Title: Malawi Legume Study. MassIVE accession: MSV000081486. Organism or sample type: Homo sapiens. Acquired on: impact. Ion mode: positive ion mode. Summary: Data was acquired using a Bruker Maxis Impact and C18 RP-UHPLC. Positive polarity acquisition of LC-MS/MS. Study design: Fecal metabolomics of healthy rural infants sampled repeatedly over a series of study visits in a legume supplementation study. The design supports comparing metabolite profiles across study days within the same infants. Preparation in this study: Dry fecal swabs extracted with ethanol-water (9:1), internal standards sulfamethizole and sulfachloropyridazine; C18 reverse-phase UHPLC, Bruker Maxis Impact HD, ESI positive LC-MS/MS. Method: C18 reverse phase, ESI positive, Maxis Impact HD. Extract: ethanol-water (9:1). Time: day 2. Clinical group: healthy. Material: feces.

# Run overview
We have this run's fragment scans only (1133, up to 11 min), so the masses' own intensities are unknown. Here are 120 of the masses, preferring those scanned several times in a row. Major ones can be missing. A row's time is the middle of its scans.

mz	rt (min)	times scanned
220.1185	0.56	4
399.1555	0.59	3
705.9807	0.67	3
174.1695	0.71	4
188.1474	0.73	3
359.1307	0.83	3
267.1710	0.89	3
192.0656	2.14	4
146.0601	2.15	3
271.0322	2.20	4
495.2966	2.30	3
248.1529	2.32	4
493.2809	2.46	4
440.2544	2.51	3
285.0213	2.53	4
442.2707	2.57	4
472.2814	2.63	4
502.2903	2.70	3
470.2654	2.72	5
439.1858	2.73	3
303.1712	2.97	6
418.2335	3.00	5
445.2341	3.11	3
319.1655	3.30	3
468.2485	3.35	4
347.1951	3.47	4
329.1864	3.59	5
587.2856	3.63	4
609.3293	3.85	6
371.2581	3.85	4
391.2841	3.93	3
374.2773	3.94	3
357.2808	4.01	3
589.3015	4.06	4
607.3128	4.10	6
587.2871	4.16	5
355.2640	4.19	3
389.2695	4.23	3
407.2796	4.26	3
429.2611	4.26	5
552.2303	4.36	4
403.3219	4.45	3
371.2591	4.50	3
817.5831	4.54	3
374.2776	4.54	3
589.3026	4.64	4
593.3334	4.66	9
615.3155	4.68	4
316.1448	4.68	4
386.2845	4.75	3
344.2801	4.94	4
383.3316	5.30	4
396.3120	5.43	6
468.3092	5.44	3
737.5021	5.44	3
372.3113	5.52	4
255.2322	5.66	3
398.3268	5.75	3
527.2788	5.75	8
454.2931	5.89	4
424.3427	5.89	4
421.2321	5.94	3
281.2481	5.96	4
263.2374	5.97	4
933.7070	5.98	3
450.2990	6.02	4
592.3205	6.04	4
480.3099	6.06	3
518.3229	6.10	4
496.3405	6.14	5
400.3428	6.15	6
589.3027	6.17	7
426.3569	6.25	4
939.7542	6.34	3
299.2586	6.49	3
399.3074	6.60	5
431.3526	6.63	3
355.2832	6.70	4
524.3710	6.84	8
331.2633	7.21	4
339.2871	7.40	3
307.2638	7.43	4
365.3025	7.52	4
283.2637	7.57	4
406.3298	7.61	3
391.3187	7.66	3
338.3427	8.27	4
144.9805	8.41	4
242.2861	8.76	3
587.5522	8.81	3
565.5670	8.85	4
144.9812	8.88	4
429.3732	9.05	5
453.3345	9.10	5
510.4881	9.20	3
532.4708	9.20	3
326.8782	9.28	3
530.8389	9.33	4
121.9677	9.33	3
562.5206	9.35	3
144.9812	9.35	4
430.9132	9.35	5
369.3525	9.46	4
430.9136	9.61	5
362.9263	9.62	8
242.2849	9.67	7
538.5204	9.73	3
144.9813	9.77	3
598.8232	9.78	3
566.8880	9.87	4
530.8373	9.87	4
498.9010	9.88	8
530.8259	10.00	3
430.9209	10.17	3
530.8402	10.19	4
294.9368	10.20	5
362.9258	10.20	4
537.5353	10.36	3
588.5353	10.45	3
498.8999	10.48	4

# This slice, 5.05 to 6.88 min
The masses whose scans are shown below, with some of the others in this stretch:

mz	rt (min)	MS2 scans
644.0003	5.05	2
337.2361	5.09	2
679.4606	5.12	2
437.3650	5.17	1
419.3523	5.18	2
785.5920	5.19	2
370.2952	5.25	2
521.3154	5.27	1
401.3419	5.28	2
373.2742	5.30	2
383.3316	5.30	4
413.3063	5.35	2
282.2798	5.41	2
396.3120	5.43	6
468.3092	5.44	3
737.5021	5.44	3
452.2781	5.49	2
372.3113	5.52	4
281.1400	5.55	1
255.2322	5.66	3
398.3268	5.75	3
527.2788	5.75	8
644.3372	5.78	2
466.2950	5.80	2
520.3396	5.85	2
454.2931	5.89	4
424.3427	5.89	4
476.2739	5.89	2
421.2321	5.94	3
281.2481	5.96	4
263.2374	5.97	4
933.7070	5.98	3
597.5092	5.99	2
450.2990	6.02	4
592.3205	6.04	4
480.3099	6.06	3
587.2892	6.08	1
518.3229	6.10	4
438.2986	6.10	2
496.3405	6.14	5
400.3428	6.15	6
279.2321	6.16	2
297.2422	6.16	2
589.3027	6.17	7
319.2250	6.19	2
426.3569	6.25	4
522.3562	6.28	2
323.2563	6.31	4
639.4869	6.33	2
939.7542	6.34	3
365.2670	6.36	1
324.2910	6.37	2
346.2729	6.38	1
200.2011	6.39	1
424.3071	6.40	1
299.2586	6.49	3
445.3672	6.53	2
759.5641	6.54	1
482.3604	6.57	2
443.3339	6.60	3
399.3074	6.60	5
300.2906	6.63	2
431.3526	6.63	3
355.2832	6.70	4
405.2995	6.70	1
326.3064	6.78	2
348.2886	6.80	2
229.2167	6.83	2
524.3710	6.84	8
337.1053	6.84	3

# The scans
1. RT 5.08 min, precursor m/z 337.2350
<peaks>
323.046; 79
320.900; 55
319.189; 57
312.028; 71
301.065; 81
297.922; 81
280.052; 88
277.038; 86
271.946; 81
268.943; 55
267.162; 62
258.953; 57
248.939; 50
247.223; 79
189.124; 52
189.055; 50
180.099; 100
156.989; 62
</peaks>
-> Best ion formula, uncertain: C18H34NaO4+. This ion alone may not settle the call.

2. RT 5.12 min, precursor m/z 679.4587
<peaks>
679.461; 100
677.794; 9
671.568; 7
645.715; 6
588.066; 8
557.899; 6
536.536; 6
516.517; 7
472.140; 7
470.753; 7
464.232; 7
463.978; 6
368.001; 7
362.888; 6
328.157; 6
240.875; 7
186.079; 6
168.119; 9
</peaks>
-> Best ion formula, uncertain: C33H68NaO12+. This ion alone may not settle the call.

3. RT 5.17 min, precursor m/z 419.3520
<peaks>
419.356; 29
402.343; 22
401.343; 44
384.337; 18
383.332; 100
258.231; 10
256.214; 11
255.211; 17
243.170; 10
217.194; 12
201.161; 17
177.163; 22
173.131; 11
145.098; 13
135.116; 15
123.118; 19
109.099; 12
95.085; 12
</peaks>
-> The ion is C27H47O3+.
Assigned peaks:
- 419.356 = C27H47O3+ precursor
- 401.343 = C27H45O2+ (loss of H2O)
- 383.332 = C27H43O+ (loss of 2 H2O)
- 177.163 = C13H21+
- 135.116 = C10H15+
- 95.085 = C7H11+
Structure candidates for C27H46O3 [M+H]+, most likely first:
- 0.25 20,22-dihydroxycholesterol, CC(C)CCC(O)C(C)(O)C1CCC2C3CC=C4CC(O)CCC4(C)C3CCC21C
- 0.07 CC(CCCC(C)(C)O)C1CCC2C(=CC=C3CC(O)C(C)C(O)C3)CCCC21C
- 0.06 CC1CCC2(C)C(CCC2C(C)CCCC(C)(C)O)C1=CC=C1CC(O)CC(O)C1
- 0.06 astropectenol A, CC(C)CCCC(C)C1CCC2C1(C)CCC1C3(C)CCC(O)CC3C(C=O)C21O
- 0.04 cholestan-6-oxo-3,5-diol (LMST01010126), CC(C)CCCC(C)C1CCC2C3CC(=O)C4(O)CC(O)CCC4(C)C3CCC12C
- 0.52 other

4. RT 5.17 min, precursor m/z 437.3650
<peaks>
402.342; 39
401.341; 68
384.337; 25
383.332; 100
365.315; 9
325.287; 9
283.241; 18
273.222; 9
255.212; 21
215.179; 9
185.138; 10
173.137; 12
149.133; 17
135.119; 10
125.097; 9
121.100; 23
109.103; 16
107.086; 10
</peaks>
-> C27H49O4+; most likely C27H48O4 as [M+H]+. No structure assigned. This scan alone may not settle the call.
Assigned peaks:
- 401.341 = C27H45O2+ (loss of 2 H2O)
- 383.332 = C27H43O+ (loss of 3 H2O)
- 215.179 = C16H23+
- 149.133 = C11H17+
- 125.097 = C8H13O+
- 121.100 = C9H13+
- 107.086 = C8H11+

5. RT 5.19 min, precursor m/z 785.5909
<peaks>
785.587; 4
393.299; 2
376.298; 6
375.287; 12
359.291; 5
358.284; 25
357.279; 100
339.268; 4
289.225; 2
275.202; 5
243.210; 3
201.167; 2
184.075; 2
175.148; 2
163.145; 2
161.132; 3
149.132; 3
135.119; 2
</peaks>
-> The ion is C48H81O8+.
Assigned peaks:
- 785.587 = C48H81O8+ precursor
- 357.279 = C24H37O2+
- 275.202 = C18H27O2+

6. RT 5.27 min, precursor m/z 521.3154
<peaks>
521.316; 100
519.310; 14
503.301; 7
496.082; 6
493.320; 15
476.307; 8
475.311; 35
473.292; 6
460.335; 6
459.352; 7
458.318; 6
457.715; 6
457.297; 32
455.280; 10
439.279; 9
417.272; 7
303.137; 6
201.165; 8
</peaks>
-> Precursor loses CO to 493.320, CH2O2 to 475.311.

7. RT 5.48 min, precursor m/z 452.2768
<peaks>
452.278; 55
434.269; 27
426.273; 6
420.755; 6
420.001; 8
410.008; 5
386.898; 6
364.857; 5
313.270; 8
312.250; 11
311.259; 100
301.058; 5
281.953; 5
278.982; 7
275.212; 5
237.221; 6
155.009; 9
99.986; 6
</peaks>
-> [M+H]+ of LPE 16:1, C21H42NO7P (rule-based lipid annotation). Double-bond position and branching are not determined.
Assigned peaks:
- 452.278 = C21H43NO7P+ precursor
- 434.269 = C21H41NO6P+ (loss of H2O)
- 311.259 = C19H35O3+
- 237.221 = C16H29O+

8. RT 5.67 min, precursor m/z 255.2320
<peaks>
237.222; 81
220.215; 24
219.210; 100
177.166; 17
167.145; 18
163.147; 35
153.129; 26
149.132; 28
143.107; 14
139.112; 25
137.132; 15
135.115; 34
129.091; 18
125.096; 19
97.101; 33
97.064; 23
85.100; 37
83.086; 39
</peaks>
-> The ion is C16H31O2+.
Assigned peaks:
- 237.222 = C16H29O+ (loss of H2O)
- 219.210 = C16H27+ (loss of 2 H2O)
- 143.107 = C8H15O2+
- 139.112 = C9H15O+
- 137.132 = C10H17+
- 129.091 = C7H13O2+
- 125.096 = C8H13O+
- 97.101 = C7H13+
- 97.064 = C6H9O+
- 85.100 = C6H13+
- 83.086 = C6H11+

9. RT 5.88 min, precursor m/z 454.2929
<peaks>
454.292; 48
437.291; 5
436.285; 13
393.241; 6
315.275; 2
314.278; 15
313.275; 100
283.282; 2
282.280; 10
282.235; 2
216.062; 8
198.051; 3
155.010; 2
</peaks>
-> Level 3: LPE 16:0 | C21H44NO7P | [M+H]+.
Assigned peaks:
- 454.292 = C21H45NO7P+ precursor
- 393.241 = C19H38O6P+ (loss of C2H7NO)
- 313.275 = C19H37O3+
- 282.280 = C18H36NO+
- 216.062 = C5H15NO6P+

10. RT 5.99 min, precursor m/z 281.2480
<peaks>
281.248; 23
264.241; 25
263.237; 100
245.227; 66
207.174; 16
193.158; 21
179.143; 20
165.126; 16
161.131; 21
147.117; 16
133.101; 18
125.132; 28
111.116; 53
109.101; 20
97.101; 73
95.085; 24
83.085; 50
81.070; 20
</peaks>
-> The ion is C18H33O2+.
Assigned peaks:
- 281.248 = C18H33O2+ precursor
- 263.237 = C18H31O+ (loss of H2O)
- 245.227 = C18H29+ (loss of 2 H2O)
- 207.174 = C14H23O+ (loss of C4H10O)
- 193.158 = C13H21O+ (loss of C5H12O)
- 179.143 = C12H19O+
- 165.126 = C11H17O+
- 147.117 = C11H15+
- 133.101 = C10H13+
- 125.132 = C9H17+
- 111.116 = C8H15+
- 109.101 = C8H13+
- 97.101 = C7H13+
- 95.085 = C7H11+
- 83.085 = C6H11+
- 81.070 = C6H9+

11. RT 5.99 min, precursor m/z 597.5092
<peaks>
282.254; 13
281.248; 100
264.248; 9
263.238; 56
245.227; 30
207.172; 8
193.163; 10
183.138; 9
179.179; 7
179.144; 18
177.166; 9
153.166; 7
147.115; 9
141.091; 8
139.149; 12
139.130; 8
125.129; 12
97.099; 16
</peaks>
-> The ion is C36H69O6+.
Assigned peaks:
- 281.248 = C18H33O2+
- 263.238 = C18H31O+
- 183.138 = C11H19O2+
- 179.179 = C13H23+
- 179.144 = C12H19O+
- 141.091 = C8H13O2+
- 139.149 = C10H19+

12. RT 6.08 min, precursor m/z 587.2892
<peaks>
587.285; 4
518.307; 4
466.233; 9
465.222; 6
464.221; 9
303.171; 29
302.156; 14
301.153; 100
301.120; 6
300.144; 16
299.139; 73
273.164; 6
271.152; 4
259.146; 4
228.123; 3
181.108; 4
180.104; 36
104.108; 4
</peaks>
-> C33H39N4O6+; most likely C33H38N4O6 as [M+H]+. No structure assigned.
Assigned peaks:
- 587.285 = C33H39N4O6+ precursor
- 466.233 = C26H32N3O5+
- 464.221 = C31H30NO3+
- 303.171 = C17H23N2O3+
- 301.153 = C14H23NO6+•
- 299.139 = C17H19N2O3+
- 273.164 = C21H21+
- 104.108 = C5H14NO+

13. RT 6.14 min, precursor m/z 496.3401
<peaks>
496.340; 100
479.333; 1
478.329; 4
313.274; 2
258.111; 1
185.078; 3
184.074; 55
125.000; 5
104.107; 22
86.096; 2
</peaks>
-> Lipid: LPC 16:0 (C24H50NO7P, [M+H]+).
Assigned peaks:
- 496.340 = C24H51NO7P+ precursor
- 478.329 = C24H49NO6P+ (loss of H2O)
- 313.274 = C19H37O3+
- 184.074 = C5H15NO4P+
- 125.000 = C2H6O4P+
- 104.107 = C5H14NO+
- 86.096 = C5H12N+

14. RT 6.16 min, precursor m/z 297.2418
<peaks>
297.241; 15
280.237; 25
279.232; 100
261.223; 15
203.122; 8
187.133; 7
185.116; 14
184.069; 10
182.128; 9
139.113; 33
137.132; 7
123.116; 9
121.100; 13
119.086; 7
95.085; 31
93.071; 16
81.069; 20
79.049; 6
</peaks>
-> The ion is C18H33O3+.
Assigned peaks:
- 297.241 = C18H33O3+ precursor
- 279.232 = C18H31O2+ (loss of H2O)
- 187.133 = C10H19O3+
- 137.132 = C10H17+
- 123.116 = C9H15+
- 121.100 = C9H13+
- 119.086 = C9H11+
- 95.085 = C7H11+
- 81.069 = C6H9+

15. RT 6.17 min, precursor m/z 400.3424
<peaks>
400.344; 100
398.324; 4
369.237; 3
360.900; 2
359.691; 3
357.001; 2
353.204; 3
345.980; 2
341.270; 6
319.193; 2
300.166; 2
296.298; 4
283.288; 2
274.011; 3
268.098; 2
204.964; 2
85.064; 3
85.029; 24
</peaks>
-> The ion is C23H46NO4+. Class: Fatty Acyls.
Assigned peaks:
- 400.344 = C23H46NO4+ precursor
- 341.270 = C20H37O4+ (loss of C3H9N)
- 85.064 = C5H9O+
- 85.029 = C4H5O2+

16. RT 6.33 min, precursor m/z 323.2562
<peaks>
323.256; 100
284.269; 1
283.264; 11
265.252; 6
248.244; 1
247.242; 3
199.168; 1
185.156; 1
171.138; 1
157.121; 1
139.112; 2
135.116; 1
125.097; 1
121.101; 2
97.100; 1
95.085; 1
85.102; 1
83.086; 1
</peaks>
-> Best ion formula, uncertain: C18H36NaO3+.
Assigned peaks:
- 323.256 = C18H36NaO3+ precursor
- 283.264 = C18H35O2+ (loss of HNaO)
- 265.252 = C18H33O+
- 247.242 = C18H31+
- 171.138 = C10H19O2+
- 157.121 = C9H17O2+
- 139.112 = C9H15O+
- 135.116 = C10H15+
- 125.097 = C8H13O+
- 121.101 = C9H13+
- 97.100 = C7H13+
- 95.085 = C7H11+
- 85.102 = C6H13+
- 83.086 = C6H11+

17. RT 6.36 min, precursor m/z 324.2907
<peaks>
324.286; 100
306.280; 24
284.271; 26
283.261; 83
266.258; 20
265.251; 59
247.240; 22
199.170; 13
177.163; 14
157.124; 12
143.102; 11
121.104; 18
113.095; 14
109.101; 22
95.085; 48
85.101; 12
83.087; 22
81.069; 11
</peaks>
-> The ion is C20H38NO2+.
Assigned peaks:
- 324.286 = C20H38NO2+ precursor
- 306.280 = C20H36NO+ (loss of H2O)
- 265.251 = C18H33O+ (loss of C2H5NO)
- 199.170 = C12H23O2+
- 177.163 = C13H21+
- 113.095 = C7H13O+
- 109.101 = C8H13+
- 95.085 = C7H11+
- 85.101 = C6H13+
- 81.069 = C6H9+

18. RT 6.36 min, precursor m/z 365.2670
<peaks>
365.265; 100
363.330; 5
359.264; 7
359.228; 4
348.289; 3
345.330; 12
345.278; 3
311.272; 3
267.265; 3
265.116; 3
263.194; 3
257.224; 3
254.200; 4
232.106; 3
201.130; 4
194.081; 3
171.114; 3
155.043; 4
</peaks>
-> Best ion formula, uncertain: C20H38NaO4+. This ion alone may not settle the call.

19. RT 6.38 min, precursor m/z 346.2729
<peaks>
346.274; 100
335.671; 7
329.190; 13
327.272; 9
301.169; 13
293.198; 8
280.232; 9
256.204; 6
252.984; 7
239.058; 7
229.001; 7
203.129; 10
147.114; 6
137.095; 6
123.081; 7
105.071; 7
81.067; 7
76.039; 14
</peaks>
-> Best ion formula, uncertain: C22H36NO2+. This scan alone may not settle the call.

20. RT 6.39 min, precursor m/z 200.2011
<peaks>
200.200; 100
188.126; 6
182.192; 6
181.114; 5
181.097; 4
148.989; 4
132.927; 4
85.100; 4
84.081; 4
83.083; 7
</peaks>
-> Best ion formula, uncertain: C12H26NO+.

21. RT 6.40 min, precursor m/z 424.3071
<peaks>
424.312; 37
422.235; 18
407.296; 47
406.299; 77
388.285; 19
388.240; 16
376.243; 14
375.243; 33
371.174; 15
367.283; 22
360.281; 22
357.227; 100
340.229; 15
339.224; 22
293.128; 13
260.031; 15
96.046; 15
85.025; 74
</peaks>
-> Best ion formula, uncertain: C24H42NO5+. This scan alone may not settle the call.

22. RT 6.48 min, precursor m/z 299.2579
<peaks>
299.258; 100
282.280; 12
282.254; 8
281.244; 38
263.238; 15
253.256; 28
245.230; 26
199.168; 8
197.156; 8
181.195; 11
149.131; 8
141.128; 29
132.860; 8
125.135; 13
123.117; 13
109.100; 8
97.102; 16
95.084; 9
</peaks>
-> The ion is C18H35O3+.

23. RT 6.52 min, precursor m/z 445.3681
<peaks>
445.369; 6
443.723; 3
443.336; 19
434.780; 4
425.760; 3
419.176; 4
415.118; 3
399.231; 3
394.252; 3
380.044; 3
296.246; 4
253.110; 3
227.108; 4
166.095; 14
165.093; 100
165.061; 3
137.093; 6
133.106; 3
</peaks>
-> The ion is C29H49O3+. This scan alone may not settle the call.

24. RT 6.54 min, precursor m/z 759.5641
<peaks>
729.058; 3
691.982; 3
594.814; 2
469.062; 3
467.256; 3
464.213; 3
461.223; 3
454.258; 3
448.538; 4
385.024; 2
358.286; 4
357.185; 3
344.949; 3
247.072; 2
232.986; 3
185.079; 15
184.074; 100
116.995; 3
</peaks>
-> Best ion formula, uncertain: C41H80N2O8P+.
Assigned peaks:
- 184.074 = C5H15NO4P+

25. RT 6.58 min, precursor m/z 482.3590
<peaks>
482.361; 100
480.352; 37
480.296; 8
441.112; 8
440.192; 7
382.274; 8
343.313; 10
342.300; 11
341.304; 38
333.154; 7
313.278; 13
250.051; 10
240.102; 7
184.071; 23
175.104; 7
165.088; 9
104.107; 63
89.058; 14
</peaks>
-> The ion is C24H53NO6P+. This scan alone may not settle the call.

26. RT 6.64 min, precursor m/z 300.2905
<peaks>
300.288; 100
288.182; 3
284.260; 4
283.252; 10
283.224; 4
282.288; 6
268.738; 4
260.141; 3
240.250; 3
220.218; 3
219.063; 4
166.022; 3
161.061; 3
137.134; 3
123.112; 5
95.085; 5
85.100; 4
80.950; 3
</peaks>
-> Best ion formula, uncertain: C18H38NO2+.

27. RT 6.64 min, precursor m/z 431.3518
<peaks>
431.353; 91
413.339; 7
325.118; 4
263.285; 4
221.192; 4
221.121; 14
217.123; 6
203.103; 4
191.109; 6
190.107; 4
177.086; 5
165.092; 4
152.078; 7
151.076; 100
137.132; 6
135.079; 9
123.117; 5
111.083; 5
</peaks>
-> Best ion formula, uncertain: C28H47O3+. This scan alone may not settle the call.
Assigned peaks:
- 431.353 = C28H47O3+ precursor
- 217.123 = C14H17O2+
- 151.076 = C9H11O2+
- 137.132 = C10H17+
- 123.117 = C9H15+

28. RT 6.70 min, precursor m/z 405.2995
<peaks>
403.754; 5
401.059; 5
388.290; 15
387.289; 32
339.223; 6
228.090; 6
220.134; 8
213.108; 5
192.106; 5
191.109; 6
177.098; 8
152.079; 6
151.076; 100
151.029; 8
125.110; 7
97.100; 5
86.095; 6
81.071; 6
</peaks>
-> Best ion formula, uncertain: C25H41O4+.
Assigned peaks:
- 387.289 = C25H39O3+ (loss of H2O)
- 151.076 = C9H11O2+
Structure candidates for C25H40O4 [M+H]+, most likely first:
- 0.14 11'-Carboxy-gamma-chromanol, Cc1c(O)cc2c(c1C)OC(C)(CCCC(C)CCCC(C)CCC(=O)O)CC2
- 0.86 other

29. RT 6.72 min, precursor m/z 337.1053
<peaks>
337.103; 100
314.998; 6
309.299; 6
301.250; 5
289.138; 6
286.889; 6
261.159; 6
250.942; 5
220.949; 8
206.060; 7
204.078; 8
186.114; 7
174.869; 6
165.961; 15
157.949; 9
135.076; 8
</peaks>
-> The ion is C18H18NaO5+. This ion alone may not settle the call.

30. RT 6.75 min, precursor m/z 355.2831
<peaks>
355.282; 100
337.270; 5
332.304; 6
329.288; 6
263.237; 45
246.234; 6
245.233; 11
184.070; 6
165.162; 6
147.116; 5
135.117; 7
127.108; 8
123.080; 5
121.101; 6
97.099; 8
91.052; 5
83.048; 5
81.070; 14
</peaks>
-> Tentatively the lipid MG 18:2 (C21H38O4, [M+H]+).
Assigned peaks:
- 355.282 = C21H39O4+ precursor
- 263.237 = C18H31O+ (loss of C3H8O3)
- 135.117 = C10H15+
- 123.080 = C8H11O+
- 121.101 = C9H13+
- 83.048 = C5H7O+
- 81.070 = C6H9+

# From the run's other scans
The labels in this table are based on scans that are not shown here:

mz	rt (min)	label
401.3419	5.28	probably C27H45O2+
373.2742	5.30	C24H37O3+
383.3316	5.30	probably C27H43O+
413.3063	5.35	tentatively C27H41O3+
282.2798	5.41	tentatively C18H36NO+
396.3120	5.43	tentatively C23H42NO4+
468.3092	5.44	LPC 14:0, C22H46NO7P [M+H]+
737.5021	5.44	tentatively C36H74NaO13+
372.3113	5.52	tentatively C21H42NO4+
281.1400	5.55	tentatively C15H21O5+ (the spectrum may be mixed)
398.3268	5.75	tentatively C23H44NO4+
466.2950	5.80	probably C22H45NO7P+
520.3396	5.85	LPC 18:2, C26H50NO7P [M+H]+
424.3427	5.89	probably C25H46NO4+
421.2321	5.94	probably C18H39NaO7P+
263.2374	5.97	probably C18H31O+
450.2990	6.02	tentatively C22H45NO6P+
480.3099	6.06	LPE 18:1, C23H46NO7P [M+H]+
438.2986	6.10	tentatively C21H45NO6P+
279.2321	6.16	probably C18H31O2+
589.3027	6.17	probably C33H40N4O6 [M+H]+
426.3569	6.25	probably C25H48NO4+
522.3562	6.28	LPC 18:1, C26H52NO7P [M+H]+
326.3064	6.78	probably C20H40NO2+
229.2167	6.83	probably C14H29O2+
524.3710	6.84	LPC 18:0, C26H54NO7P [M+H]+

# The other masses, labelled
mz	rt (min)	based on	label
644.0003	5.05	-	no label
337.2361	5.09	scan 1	tentatively C18H34NaO4+
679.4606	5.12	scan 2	tentatively C33H68NaO12+
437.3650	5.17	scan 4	probably C27H48O4 [M+H]+
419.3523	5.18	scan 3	C27H47O3+
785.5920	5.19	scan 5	C48H81O8+
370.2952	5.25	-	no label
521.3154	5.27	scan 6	no label
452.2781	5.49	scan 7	LPE 16:1, C21H42NO7P [M+H]+
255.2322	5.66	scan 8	C16H31O2+
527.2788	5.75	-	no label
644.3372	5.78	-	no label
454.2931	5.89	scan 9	LPE 16:0, C21H44NO7P [M+H]+
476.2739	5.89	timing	probably [M+Na]+ of the molecule that gives 454.2931 (LPE 16:0)
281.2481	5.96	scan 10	C18H33O2+
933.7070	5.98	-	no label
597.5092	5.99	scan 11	C36H69O6+
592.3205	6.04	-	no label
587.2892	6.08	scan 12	probably C33H38N4O6 [M+H]+
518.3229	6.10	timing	probably [M+Na]+ of the molecule that gives 496.3405 (LPC 16:0)
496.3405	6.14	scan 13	LPC 16:0, C24H50NO7P [M+H]+
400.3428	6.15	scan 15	C23H46NO4+
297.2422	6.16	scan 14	C18H33O3+
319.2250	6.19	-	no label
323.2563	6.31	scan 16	tentatively C18H36NaO3+
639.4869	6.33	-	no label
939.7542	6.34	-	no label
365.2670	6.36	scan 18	tentatively C20H38NaO4+
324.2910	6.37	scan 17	C20H38NO2+
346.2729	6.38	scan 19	tentatively C22H36NO2+
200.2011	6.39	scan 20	tentatively C12H26NO+
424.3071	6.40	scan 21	tentatively C24H42NO5+
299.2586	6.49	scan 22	probably C18H35O3+
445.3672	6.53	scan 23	probably C29H49O3+
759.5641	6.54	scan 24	tentatively C41H80N2O8P+
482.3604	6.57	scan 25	probably C24H53NO6P+
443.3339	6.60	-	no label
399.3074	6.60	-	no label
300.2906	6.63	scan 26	tentatively C18H38NO2+
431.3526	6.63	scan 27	tentatively C28H47O3+
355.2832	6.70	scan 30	tentatively MG 18:2, C21H38O4 [M+H]+
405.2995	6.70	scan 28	tentatively C25H41O4+
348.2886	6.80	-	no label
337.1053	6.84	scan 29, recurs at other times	probably C18H18NaO5+ (perhaps background, or a peak's tail)

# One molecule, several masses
- At 5.89 min, 2 masses probably come from one molecule, LPE 16:0 (C21H44NO7P): 454.2931 [M+H]+ and 476.2739 [M+Na]+.
- At 6.14 min, 2 masses probably come from one molecule, LPC 16:0 (C24H50NO7P): 496.3405 [M+H]+ and 518.3229 [M+Na]+.